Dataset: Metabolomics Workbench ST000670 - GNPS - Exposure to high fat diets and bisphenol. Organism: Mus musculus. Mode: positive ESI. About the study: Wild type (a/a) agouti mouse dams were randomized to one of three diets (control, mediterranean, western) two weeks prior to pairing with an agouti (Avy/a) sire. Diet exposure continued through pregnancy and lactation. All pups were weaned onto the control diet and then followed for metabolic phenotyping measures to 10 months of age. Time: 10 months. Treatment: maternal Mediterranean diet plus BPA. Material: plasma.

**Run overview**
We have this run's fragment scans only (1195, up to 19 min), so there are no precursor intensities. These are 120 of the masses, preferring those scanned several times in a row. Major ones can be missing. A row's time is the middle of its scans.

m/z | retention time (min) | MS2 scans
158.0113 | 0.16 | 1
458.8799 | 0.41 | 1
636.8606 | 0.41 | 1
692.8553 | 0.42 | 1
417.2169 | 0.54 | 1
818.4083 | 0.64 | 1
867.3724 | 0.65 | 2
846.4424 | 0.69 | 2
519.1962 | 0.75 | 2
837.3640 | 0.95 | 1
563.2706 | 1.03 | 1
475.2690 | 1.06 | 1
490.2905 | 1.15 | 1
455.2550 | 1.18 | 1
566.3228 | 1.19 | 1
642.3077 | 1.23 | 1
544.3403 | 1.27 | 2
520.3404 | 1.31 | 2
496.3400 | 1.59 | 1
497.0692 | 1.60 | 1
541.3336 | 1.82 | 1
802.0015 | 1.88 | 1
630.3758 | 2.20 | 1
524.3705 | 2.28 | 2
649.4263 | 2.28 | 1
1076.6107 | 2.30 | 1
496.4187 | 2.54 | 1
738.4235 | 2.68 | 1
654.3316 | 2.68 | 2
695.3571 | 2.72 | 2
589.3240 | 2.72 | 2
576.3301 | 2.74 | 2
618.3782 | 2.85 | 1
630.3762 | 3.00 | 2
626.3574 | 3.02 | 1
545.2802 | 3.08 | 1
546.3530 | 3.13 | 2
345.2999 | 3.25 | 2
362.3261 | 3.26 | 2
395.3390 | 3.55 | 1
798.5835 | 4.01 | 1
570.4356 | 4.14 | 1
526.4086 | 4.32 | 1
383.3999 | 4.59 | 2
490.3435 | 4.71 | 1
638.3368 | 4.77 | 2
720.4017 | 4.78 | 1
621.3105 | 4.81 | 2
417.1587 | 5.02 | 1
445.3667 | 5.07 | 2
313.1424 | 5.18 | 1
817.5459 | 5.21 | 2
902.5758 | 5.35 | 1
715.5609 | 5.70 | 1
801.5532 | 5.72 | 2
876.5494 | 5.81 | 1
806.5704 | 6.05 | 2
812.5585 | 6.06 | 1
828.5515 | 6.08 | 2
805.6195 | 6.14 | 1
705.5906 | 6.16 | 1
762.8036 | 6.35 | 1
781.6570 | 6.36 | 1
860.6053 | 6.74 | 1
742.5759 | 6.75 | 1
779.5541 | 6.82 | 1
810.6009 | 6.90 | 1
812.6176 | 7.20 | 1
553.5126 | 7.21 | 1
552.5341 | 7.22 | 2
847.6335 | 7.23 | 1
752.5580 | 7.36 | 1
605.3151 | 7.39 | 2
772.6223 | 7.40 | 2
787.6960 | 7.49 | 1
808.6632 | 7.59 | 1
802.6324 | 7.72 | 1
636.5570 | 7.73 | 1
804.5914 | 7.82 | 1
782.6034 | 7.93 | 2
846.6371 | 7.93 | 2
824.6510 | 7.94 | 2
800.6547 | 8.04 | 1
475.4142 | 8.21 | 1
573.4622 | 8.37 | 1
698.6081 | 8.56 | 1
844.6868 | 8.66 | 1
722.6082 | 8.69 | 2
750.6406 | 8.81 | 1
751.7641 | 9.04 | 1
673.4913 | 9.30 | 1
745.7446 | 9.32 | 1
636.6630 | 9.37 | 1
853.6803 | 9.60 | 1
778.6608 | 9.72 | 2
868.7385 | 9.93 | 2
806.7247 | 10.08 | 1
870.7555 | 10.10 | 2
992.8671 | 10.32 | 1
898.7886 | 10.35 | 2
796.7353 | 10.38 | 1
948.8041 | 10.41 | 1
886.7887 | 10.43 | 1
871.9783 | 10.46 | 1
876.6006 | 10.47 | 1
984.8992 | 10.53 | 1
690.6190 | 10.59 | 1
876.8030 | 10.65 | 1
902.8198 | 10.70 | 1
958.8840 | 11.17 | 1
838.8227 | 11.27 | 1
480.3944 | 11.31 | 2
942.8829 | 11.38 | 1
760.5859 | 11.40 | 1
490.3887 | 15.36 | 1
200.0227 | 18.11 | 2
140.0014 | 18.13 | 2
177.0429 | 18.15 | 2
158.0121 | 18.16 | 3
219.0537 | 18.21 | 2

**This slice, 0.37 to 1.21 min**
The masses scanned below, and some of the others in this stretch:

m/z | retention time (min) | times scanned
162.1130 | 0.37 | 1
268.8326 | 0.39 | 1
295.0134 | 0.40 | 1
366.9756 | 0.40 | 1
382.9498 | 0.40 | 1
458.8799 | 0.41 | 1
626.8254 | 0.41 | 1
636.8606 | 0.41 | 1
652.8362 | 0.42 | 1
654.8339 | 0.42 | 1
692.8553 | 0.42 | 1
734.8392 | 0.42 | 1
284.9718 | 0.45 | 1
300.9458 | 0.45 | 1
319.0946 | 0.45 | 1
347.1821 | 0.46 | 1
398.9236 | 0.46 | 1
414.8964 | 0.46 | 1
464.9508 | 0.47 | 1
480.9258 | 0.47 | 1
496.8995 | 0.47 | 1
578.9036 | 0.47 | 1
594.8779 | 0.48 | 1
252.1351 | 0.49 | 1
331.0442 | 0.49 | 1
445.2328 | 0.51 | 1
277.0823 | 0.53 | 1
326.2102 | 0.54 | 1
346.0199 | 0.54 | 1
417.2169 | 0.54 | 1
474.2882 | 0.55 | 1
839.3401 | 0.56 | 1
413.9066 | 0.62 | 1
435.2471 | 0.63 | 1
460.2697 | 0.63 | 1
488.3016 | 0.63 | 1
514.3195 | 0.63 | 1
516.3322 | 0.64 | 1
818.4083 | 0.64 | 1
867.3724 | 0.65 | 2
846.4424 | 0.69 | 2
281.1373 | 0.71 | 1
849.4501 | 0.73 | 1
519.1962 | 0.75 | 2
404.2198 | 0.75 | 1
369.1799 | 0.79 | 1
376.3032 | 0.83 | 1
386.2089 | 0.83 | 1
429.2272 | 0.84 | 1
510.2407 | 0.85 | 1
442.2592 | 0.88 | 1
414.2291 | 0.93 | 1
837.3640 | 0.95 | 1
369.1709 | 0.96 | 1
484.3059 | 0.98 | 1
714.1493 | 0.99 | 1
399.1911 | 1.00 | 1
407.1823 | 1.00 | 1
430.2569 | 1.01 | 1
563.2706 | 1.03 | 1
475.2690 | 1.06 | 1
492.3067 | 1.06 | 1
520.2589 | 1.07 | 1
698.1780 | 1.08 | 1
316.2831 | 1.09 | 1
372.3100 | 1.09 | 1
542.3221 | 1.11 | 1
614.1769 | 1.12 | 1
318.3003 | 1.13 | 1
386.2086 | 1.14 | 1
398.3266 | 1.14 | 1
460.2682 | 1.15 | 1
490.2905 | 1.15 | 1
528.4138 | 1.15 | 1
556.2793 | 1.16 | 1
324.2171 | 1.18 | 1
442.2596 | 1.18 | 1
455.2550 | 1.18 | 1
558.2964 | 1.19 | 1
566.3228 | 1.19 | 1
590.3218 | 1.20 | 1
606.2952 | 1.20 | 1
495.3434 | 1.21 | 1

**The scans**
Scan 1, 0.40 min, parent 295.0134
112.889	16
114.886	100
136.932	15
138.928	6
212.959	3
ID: Likely inorganic or metal-containing ion.

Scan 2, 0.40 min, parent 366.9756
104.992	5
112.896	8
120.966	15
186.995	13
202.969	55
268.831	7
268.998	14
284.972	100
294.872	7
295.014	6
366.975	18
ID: Likely inorganic or metal-containing ion.

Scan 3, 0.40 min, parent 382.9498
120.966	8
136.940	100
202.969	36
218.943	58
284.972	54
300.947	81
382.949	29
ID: Likely inorganic or metal-containing ion.

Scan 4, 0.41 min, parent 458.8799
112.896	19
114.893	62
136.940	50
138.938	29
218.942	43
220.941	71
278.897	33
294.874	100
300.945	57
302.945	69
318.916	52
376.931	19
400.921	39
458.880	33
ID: Candidate ion formulas, none certain: C8H9BrN2NaO10S2+, score 0.61. The first would be C8H9BrN2O10S2 as [M+Na]+. Assuming C8H9BrN2NaO10S2+: fragments: 318.916 C6H5BrN2NaO7+, 138.938 C2H4BrO2+.

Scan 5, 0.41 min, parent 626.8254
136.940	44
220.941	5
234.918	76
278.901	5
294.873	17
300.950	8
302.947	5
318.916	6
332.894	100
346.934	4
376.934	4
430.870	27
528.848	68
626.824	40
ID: Likely inorganic or metal-containing ion.

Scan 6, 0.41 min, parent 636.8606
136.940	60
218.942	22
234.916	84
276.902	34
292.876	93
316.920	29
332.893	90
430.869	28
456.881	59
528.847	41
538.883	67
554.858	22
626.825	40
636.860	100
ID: Likely inorganic or metal-containing ion.

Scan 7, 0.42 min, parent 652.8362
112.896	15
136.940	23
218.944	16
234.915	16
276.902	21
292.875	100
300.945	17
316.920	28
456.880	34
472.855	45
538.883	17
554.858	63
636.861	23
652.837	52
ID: Likely inorganic or metal-containing ion.

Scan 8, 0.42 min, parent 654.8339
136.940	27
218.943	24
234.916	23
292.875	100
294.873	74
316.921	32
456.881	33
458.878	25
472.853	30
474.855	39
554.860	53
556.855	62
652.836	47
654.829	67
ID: Likely inorganic or metal-containing ion.

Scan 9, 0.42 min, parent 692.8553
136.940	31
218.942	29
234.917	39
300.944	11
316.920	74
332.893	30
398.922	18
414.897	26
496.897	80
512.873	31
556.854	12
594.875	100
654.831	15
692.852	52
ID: Likely inorganic or metal-containing ion.

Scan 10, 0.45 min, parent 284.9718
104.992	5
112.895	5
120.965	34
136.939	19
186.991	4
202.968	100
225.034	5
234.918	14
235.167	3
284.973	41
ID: Likely inorganic or metal-containing ion.

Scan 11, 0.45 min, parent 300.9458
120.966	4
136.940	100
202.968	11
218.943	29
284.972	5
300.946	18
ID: Likely inorganic or metal-containing ion.

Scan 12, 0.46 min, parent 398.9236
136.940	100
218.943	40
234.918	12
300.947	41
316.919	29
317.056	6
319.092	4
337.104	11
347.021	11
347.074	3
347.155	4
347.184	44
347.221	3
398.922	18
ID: Likely inorganic or metal-containing ion.

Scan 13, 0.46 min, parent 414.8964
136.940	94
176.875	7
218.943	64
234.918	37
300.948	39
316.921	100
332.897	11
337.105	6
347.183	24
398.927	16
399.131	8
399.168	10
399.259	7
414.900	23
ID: Likely inorganic or metal-containing ion.

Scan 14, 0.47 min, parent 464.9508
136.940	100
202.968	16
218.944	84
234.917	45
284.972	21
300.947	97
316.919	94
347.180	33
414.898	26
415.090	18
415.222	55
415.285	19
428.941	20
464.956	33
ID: Likely inorganic or metal-containing ion.

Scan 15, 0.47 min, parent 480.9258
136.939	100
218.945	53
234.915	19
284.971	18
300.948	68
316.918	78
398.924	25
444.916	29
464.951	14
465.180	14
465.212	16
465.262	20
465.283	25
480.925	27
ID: Likely inorganic or metal-containing ion.

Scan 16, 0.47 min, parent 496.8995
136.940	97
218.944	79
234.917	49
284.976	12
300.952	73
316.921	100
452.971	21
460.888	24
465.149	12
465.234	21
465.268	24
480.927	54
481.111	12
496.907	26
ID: Likely inorganic or metal-containing ion.

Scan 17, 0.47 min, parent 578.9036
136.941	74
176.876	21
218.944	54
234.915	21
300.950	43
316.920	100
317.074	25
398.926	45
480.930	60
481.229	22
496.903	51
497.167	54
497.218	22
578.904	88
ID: Likely inorganic or metal-containing ion. A better scan would help confirm this.

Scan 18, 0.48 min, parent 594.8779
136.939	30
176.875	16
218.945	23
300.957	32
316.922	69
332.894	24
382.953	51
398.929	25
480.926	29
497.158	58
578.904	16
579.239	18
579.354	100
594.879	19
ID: Likely inorganic or metal-containing ion. A better scan would help confirm this.

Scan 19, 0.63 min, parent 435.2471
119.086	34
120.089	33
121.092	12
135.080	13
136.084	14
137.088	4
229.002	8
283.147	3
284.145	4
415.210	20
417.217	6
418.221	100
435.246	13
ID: Mass differences fit NH3 to 418.221. By mass alone: 119.086 C9H11+.

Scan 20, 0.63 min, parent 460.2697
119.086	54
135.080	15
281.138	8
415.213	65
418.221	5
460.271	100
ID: Tentative composition C26H38NO6+.
Peaks:
  460.271 = C26H38NO6+ precursor
  418.221 = C23H32NO6+ (C3H6 lost)
  415.213 = C24H31O6+ (C2H7N lost)
  281.138 = C15H21O5+ (C11H17NO lost)
  135.080 = C9H11O+
  119.086 = C9H11+

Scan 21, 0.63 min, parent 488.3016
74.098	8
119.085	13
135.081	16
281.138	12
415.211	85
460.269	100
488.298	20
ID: Mass differences fit C2H4 to 460.269. Candidate ion formulas, none certain: C28H42NO6+, score 0.58. Assuming C28H42NO6+: assigned ions: 460.269 C26H38NO6+, 415.211 C24H31O6+, 281.138 C15H21O5+, 135.081 C9H11O+, 119.085 C9H11+.

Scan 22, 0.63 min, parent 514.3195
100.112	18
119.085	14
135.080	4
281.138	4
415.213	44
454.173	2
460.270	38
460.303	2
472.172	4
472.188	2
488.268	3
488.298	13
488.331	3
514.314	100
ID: By mass alone: 119.085 C9H11+, 100.112 C6H14N+. Candidate ion formulas, none certain: C30H44NO6+, score 0.13.

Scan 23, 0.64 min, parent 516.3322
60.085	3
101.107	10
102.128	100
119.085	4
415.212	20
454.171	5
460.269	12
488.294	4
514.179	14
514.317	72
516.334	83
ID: Mass differences fit C4H8 to 460.269. By mass alone: 102.128 C6H16N+, 101.107 C5H13N2+.

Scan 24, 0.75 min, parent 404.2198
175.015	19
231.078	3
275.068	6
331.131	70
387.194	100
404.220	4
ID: Likely metal adduct ion.

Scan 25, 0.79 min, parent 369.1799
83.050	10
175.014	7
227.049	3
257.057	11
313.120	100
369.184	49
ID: Tentative composition C21H25N2O4+.
Peaks:
  369.184 = C21H25N2O4+ precursor
  313.120 = C17H17N2O4+ (C4H8 lost)
  257.057 = C13H9N2O4+ (C8H16 lost)
  83.050 = C5H7O+

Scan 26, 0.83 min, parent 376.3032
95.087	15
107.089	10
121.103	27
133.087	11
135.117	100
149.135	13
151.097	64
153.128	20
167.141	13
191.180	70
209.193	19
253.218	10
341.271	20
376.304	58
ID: Tentative composition C20H42NO5+.
Peaks:
  376.304 = C20H42NO5+ precursor
  341.271 = C20H37O4+ (H2O + NH3 lost)
  191.180 = C14H23+
  153.128 = C10H17O+
  151.097 = C6H15O4+
  135.117 = C10H15+

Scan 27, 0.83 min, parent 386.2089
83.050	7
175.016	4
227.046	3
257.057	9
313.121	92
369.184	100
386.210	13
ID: Tentative composition C19H33NO5P+.
Peaks:
  386.210 = C19H33NO5P+ precursor
  369.184 = C19H30O5P+ (NH3 lost)
  313.121 = C15H22O5P+ (C4H11N lost)
  257.057 = C11H14O5P+ (C8H19N lost)
  175.016 = C6H8O4P+

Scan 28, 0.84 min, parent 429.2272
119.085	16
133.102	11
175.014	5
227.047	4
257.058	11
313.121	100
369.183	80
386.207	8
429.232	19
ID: By mass alone: 133.102 C10H13+, 119.085 C9H11+.

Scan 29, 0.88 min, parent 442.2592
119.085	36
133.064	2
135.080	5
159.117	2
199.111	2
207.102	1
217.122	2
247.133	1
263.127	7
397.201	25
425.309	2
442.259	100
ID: Tentative composition C26H36NO5+.
Peaks:
  442.259 = C26H36NO5+ precursor
  397.201 = C24H29O5+ (C2H7N lost)
  263.127 = C15H19O4+ (C11H17NO lost)
  217.122 = C14H17O2+
  207.102 = C12H15O3+
  199.111 = C14H15O+
  159.117 = C12H15+
  135.080 = C9H11O+
  133.064 = C9H9O+
  119.085 = C9H11+

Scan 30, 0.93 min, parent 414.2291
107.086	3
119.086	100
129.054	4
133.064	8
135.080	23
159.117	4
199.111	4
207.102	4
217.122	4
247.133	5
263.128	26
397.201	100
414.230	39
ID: Ion C24H32NO5+, likely [M+NH4]+ of C24H28O5; structure open.
Peaks:
  414.230 = C24H32NO5+ precursor
  397.201 = C24H29O5+ (NH3 lost)
  263.128 = C15H19O4+ (C9H13NO lost)
  247.133 = C15H19O3+ (C9H13NO2 lost)
  217.122 = C14H17O2+ (C10H15NO3 lost)
  159.117 = C12H15+
  135.080 = C9H11O+
  133.064 = C9H9O+
  129.054 = C6H9O3+
  119.086 = C9H11+

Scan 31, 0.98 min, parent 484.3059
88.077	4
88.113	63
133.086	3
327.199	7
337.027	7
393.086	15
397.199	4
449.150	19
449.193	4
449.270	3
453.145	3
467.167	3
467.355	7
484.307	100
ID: By mass alone: 88.113 C5H14N+, 88.077 C4H10NO+.

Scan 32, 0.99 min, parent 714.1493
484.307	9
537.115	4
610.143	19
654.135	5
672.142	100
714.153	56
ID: Candidate ion formulas, none certain: C22H37NO23P+, score 0.21; C29H32NO20+, score 0.09.

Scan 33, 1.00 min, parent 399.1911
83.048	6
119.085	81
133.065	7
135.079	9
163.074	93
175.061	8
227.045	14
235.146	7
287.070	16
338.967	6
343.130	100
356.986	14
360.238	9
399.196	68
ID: Mass differences fit C4H8 to 343.130. By mass alone: 119.085 C9H11+.

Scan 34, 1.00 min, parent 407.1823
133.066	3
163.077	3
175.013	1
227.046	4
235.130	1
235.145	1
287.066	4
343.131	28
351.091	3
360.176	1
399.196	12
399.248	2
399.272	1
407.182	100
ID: Ion C23H28NaO5+, likely [M+Na]+ of C23H28O5; structure open. This ion alone may not settle the call.
Peaks:
  407.182 = C23H28NaO5+ precursor
  235.130 = C12H20NaO3+ (C11H8O2 lost)
  133.066 = C9H9O+

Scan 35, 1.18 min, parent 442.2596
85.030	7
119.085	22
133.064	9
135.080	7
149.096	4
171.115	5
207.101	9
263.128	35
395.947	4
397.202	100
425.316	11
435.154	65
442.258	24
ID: Tentative composition C26H36NO5+. May be an in-source fragment.
Peaks:
  442.258 = C26H36NO5+ precursor
  397.202 = C24H29O5+ (C2H7N lost)
  263.128 = C15H19O4+ (C11H17NO lost)
  207.101 = C12H15O3+
  135.080 = C9H11O+
  119.085 = C9H11+

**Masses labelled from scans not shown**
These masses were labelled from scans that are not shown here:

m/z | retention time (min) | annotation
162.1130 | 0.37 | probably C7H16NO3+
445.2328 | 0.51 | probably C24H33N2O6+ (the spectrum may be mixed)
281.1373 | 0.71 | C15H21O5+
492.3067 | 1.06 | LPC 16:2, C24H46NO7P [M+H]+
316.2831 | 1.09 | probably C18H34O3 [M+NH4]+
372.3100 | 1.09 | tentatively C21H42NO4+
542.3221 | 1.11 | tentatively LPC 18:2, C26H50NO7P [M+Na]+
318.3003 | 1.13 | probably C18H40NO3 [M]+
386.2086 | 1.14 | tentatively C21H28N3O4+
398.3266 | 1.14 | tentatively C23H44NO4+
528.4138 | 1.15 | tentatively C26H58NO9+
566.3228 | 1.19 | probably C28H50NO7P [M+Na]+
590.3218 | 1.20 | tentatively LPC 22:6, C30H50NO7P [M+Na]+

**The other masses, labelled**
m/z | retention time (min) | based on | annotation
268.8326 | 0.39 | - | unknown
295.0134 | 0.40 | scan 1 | probably an inorganic or metal-containing ion
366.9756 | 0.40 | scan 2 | probably an inorganic or metal-containing ion
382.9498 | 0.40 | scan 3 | probably an inorganic or metal-containing ion
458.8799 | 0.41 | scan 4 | unknown
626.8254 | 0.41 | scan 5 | probably an inorganic or metal-containing ion
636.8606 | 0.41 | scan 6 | probably an inorganic or metal-containing ion
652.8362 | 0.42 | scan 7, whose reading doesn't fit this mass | unknown
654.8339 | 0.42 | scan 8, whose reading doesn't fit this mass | unknown
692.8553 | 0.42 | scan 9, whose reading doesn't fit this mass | unknown
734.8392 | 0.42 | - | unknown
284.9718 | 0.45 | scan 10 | probably an inorganic or metal-containing ion
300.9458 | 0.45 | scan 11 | probably an inorganic or metal-containing ion
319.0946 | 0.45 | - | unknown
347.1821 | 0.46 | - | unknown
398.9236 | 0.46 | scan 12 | probably an inorganic or metal-containing ion
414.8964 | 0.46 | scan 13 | probably an inorganic or metal-containing ion
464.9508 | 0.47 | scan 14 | probably an inorganic or metal-containing ion
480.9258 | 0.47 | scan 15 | probably an inorganic or metal-containing ion
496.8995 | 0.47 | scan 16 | probably an inorganic or metal-containing ion
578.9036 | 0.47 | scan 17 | probably an inorganic or metal-containing ion
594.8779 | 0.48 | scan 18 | probably an inorganic or metal-containing ion
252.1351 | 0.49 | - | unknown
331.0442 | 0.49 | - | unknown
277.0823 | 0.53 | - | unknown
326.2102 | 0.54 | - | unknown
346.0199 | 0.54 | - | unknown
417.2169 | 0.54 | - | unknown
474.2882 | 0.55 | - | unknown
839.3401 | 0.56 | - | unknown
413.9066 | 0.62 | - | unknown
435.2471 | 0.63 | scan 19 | unknown
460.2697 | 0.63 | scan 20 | tentatively C26H38NO6+
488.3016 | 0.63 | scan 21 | unknown
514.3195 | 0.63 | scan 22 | unknown
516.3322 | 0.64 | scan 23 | unknown
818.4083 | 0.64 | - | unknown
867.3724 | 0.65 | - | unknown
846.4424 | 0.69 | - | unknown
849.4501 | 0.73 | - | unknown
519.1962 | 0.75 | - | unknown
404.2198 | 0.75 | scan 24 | probably a metal adduct ion
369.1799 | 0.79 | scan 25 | tentatively C21H25N2O4+
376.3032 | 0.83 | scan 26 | tentatively C20H42NO5+
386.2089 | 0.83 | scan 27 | tentatively C19H33NO5P+
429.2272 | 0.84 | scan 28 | unknown
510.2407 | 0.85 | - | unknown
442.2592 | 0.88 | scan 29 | tentatively C26H36NO5+
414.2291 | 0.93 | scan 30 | probably C24H28O5 [M+NH4]+
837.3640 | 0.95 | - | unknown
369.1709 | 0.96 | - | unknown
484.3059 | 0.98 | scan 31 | unknown
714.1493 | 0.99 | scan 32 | unknown
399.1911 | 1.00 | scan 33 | unknown
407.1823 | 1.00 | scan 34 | probably C23H28O5 [M+Na]+
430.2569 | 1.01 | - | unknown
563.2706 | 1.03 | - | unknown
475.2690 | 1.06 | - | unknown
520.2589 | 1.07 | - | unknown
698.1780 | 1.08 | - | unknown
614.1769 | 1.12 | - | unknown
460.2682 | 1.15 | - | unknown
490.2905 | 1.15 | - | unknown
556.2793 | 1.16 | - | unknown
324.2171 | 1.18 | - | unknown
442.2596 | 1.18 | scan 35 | tentatively C26H36NO5+
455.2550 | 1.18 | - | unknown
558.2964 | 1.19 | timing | probably [M+K]+ of the molecule that gives 542.3221 (tentatively LPC 18:2)
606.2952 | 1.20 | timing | probably [M+K]+ of the molecule that gives 590.3218 (tentatively LPC 22:6)
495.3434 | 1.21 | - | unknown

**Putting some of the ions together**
- At 1.11 min, 2 masses probably come from one molecule, tentatively LPC 18:2 (C26H50NO7P): 542.3221 [M+Na]+ and 558.2964 [M+K]+.
- At 1.20 min, 2 masses probably come from one molecule, tentatively LPC 22:6 (C30H50NO7P): 590.3218 [M+Na]+ and 606.2952 [M+K]+.